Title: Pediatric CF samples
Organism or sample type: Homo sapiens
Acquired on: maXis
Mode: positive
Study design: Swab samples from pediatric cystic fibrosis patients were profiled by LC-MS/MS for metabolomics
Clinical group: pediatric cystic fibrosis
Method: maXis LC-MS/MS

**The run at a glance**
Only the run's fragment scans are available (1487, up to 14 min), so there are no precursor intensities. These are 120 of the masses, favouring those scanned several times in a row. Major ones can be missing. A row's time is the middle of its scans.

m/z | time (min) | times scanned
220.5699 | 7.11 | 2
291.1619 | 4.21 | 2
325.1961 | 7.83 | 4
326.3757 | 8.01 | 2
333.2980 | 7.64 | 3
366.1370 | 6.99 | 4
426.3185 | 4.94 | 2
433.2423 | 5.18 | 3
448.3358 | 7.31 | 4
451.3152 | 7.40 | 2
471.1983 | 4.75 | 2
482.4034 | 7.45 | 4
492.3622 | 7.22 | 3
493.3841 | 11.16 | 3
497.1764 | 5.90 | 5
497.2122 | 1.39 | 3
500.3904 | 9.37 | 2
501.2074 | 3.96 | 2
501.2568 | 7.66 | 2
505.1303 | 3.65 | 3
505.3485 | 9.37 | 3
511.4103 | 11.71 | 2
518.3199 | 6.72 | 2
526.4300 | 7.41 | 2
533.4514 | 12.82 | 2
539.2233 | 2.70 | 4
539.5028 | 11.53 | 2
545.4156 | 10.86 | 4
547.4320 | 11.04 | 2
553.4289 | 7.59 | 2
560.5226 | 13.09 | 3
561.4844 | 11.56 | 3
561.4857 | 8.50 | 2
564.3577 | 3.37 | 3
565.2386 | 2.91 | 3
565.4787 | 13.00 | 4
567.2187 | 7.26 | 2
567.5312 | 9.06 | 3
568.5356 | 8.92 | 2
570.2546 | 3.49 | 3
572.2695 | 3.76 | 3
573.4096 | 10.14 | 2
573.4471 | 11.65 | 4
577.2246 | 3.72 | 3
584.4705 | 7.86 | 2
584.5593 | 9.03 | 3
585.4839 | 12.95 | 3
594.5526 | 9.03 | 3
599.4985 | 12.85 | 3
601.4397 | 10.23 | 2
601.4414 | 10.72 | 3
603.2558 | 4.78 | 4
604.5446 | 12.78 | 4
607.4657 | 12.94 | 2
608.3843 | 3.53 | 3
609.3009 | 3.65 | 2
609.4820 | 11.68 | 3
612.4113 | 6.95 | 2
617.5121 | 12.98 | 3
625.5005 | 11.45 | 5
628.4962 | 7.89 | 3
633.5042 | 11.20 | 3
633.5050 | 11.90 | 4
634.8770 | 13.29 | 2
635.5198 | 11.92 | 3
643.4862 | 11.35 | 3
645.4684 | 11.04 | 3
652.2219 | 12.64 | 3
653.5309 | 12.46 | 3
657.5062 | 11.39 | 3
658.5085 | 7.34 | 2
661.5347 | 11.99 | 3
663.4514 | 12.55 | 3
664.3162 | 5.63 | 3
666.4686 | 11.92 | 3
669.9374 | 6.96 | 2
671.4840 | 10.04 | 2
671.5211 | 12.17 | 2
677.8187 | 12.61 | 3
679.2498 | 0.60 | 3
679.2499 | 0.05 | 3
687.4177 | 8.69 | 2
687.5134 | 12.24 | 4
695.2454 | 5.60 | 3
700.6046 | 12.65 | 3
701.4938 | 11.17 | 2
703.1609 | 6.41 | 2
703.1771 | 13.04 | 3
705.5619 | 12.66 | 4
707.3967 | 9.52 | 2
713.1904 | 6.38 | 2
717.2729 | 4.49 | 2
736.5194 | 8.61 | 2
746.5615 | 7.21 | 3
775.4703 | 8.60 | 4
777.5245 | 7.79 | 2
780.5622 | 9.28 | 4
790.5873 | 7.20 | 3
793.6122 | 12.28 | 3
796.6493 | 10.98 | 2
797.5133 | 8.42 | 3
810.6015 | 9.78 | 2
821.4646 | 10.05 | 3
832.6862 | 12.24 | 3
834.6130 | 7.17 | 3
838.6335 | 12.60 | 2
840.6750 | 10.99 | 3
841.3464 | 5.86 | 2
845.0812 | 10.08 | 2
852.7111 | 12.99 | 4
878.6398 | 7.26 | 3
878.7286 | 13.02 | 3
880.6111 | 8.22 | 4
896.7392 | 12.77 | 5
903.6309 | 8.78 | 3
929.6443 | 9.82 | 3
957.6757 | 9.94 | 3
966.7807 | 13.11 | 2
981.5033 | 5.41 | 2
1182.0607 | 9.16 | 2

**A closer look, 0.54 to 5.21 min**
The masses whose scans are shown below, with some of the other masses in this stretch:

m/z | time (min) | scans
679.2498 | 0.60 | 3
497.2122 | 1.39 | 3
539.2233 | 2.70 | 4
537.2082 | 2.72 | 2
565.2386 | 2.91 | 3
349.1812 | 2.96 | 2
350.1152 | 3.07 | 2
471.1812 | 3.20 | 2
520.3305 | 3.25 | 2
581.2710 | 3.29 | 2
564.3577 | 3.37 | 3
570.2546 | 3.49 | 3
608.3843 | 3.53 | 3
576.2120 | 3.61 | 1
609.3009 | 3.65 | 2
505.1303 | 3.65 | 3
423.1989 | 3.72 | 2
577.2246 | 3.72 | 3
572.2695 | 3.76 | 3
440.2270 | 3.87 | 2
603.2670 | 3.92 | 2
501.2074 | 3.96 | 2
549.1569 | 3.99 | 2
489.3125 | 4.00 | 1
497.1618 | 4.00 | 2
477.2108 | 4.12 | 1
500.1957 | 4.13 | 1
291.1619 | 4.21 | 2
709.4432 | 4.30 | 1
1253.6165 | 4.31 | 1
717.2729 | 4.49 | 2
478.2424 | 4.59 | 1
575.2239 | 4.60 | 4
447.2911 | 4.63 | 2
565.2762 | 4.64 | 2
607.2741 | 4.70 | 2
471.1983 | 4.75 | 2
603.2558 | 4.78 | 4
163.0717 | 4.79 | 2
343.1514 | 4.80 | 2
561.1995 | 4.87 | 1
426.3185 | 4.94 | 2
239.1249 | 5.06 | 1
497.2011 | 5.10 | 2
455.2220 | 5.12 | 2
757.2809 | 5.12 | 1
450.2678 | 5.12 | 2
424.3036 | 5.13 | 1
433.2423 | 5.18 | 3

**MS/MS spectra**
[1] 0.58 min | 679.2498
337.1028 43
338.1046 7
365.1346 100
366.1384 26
The ion is best explained as C25H48N2O15PS+.

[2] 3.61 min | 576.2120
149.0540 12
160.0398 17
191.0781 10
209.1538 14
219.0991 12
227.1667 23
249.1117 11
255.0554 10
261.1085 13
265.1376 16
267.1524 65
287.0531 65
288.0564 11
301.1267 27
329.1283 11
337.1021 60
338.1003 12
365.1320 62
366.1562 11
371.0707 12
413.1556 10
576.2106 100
Tentative composition C27H36NaO12+. The selected precursor is its M+1 isotope peak.

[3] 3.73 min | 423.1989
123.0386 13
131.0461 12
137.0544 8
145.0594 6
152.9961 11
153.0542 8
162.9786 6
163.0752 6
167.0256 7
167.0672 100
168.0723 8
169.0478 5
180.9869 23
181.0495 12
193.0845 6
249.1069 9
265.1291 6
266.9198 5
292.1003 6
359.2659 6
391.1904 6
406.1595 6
Composition C22H31O8+; not identified further. A better scan would help confirm this. Some main peaks are unassigned, so the spectrum may be mixed.

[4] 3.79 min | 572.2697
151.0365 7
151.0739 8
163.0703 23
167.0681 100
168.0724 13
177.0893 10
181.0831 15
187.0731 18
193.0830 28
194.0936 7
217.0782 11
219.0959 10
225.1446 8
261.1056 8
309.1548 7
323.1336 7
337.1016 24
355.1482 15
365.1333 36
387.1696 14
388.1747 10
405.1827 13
Tentative composition C27H42NO12+. A better scan would help confirm this. Some main peaks are unassigned, so the spectrum may be mixed.

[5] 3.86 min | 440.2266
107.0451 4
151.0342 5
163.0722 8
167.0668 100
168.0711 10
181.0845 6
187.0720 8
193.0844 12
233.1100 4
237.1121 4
Tentative composition C22H34NO8+. Another ion of the same compound would help confirm this. Some main peaks are unassigned, so the spectrum may be mixed.

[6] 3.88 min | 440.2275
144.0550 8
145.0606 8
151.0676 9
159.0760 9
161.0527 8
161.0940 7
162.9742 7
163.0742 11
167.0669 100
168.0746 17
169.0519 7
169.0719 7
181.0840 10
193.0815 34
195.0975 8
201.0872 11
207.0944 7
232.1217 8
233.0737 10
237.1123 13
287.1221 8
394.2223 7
Tentative composition C22H34NO8+. Another ion of the same compound would help confirm this. Some main peaks are unassigned, so the spectrum may be mixed.

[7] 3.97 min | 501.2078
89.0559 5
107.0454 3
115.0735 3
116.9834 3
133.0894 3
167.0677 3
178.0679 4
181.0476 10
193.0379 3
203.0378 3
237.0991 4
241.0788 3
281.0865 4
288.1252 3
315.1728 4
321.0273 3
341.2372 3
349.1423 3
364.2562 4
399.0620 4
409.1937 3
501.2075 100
Tentative composition C25H34NaO9+. A better scan would help confirm this.

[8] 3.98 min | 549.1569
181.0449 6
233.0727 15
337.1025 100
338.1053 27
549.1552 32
Tentatively COc1cc(C(=O)OCC2OC(Oc3cc(OC)c(OC)c(OC)c3)C(O)C(O)C2O)cc(OC)c1O or a related isomer (C24H30O13, [M+Na]+). Another ion of the same compound would help confirm this.
Assigned peaks: m/z 337.1025 C18H18NaO5+; m/z 549.1552 precursor

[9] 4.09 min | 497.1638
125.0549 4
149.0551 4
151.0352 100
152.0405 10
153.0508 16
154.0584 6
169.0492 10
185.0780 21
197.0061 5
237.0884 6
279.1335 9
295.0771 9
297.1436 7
Composition C23H29O12+; not identified further. A better scan would help confirm this. Some main peaks are unassigned, so the spectrum may be mixed.

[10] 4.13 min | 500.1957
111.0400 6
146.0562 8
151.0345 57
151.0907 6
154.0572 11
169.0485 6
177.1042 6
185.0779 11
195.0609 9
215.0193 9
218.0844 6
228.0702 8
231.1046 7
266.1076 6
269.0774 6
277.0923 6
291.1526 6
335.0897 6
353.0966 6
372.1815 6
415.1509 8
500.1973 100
Tentative formulas, best first: C27H29F3N3OS+ 0.50. Top candidate: [M+H]+ of C27H28F3N3OS. Under C27H29F3N3OS+: assigned product ions: 335.0897 C21H16FOS+, 266.1076 C16H13FN3+, 177.1042 C7H17N2OS+, 151.0907 C10H12F+, 151.0345 C9H5F2+.

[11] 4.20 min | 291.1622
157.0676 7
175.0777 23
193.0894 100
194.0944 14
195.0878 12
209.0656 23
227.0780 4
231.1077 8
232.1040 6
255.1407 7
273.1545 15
Tentative formulas, best first: C14H27O4S+ 0.29.

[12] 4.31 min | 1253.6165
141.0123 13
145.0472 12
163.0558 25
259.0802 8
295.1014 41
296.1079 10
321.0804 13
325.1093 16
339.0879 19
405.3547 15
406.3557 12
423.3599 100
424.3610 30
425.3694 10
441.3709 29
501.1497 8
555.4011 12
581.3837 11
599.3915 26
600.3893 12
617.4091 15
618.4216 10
Likely formula C59H96O28 ([M+H]+, ion C59H97O28+).

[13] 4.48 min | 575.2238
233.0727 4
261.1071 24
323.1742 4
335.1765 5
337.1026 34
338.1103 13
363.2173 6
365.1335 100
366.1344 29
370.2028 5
Likely formula C31H36O9 ([M+Na]+, ion C31H36NaO9+). A better scan would help confirm this.
Assigned peaks: m/z 337.1026 C18H18NaO5+; m/z 338.1103 C18H19NaO5+•; m/z 363.2173 C21H31O5+; m/z 365.1335 C20H22NaO5+

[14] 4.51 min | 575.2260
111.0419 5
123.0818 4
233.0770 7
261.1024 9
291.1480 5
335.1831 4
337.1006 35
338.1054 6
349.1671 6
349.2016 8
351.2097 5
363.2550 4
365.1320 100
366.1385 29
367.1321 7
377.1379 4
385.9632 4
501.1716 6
Tentative composition C31H36NaO9+. A better scan would help confirm this. Some main peaks are unassigned, so the spectrum may be mixed.

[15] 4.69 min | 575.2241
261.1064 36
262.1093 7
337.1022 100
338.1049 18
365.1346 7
Tentative composition C31H36NaO9+.
Assigned peaks: m/z 337.1022 C18H18NaO5+; m/z 365.1346 C20H22NaO5+

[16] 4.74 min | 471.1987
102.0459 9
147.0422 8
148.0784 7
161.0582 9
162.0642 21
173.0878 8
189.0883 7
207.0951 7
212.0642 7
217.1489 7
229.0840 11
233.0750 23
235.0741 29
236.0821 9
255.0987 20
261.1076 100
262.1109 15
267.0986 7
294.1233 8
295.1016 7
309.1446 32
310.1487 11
Tentative composition C24H32NaO8+. A better scan would help confirm this.
Assigned peaks: m/z 189.0883 C10H14NaO2+; m/z 235.0741 C16H11O2+; m/z 255.0987 C14H16NaO3+; m/z 261.1076 C13H18NaO4+; m/z 267.0986 C15H16NaO3+; m/z 309.1446 C18H22NaO3+

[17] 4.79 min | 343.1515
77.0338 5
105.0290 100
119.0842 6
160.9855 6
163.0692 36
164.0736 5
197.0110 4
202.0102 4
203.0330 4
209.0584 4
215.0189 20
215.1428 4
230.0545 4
Composition C20H23O5+; not identified further. A better scan would help confirm this. Some main peaks are unassigned, so the spectrum may be mixed.

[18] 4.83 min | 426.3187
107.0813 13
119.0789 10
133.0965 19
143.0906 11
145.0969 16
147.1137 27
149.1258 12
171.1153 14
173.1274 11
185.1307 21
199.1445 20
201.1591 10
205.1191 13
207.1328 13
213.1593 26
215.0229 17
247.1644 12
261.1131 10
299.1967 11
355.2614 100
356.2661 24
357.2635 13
Likely cholic acid, CC(CCC(=O)O)C1CCC2C3C(O)CC4CC(O)CCC4(C)C3CC(O)C12C or a close isomer (C24H40O5, [M+NH4]+). Some main peaks are unassigned, so the spectrum may be mixed.

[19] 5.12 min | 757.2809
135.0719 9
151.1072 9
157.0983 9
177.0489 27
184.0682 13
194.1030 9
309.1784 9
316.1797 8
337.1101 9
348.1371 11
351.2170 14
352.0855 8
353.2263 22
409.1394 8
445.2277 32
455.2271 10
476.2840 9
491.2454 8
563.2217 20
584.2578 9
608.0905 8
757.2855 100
Fragments with one fitting formula: 151.1072 C5H15N2O3+.

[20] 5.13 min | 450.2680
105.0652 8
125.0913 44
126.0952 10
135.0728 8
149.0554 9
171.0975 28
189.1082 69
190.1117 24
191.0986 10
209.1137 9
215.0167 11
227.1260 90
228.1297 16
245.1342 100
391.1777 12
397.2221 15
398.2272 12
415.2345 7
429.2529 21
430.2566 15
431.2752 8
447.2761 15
Tentative composition C21H40NO9+. A better scan would help confirm this. Some main peaks are unassigned, so the spectrum may be mixed.

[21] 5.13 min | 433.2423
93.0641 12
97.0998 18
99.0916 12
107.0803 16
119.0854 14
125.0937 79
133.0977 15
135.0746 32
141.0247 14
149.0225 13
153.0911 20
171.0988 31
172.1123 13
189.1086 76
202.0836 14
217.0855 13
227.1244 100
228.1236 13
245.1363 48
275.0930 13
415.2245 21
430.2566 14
Fragments with one fitting formula: 172.1123 C12H14N+, 153.0911 C9H13O2+, 119.0854 C9H11+, 99.0916 C5H11N2+.

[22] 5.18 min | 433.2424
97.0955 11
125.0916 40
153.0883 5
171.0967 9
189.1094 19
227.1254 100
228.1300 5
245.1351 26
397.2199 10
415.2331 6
Tentative composition C21H37O9+. A better scan would help confirm this. Some main peaks are unassigned, so the spectrum may be mixed.

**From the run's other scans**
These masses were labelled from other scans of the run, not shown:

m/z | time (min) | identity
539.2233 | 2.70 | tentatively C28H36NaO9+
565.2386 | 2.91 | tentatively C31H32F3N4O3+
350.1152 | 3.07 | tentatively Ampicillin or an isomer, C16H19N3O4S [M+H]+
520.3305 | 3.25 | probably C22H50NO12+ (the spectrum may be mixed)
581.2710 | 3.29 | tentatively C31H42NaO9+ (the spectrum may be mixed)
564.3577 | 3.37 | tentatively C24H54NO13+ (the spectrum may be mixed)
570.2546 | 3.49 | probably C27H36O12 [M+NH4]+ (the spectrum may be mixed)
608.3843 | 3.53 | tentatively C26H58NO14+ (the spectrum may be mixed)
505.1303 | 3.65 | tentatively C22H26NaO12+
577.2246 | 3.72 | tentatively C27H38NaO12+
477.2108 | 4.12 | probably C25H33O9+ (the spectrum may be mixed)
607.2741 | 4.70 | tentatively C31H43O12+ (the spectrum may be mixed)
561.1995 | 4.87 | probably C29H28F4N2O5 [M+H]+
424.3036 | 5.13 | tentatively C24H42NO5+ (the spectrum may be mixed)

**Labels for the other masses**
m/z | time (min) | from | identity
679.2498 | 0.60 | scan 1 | C25H48N2O15PS+
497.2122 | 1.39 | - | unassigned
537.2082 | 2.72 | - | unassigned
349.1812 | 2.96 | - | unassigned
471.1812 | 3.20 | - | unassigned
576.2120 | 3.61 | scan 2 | perhaps an isotope peak of C27H36NaO12+
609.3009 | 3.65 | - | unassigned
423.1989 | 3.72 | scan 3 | probably C22H31O8+ (the spectrum may be mixed)
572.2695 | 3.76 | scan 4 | tentatively C27H42NO12+ (the spectrum may be mixed)
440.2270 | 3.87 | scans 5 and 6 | tentatively C22H34NO8+ (the spectrum may be mixed)
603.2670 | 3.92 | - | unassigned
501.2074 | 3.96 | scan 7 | tentatively C25H34NaO9+
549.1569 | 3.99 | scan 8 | tentatively COc1cc(C(=O)OCC2OC(Oc3cc(OC)c(OC)c(OC)c3)C(O)C(O)C2O)cc(OC)c1O or an isomer, C24H30O13 [M+Na]+
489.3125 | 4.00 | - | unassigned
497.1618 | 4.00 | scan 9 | probably C23H29O12+ (the spectrum may be mixed)
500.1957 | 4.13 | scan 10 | unassigned
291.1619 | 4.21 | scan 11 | unassigned
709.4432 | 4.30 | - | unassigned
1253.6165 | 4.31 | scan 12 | probably C59H96O28 [M+H]+
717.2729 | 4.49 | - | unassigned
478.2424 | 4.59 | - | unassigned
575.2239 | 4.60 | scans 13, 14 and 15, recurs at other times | probably C31H36O9 [M+Na]+ (perhaps background, or a peak's tail)
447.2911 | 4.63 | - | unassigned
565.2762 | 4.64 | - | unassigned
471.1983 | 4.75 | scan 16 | tentatively C24H32NaO8+
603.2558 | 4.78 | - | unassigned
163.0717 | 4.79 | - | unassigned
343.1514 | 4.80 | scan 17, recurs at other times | probably C20H23O5+ (the spectrum may be mixed) (perhaps background, or a peak's tail)
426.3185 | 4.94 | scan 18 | likely cholic acid or an isomer, C24H40O5 [M+NH4]+ (the spectrum may be mixed)
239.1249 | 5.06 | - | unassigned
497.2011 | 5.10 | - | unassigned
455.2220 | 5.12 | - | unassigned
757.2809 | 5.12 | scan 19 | unassigned
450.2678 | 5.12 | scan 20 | tentatively C21H40NO9+ (the spectrum may be mixed)
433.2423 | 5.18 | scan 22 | tentatively C21H37O9+ (the spectrum may be mixed)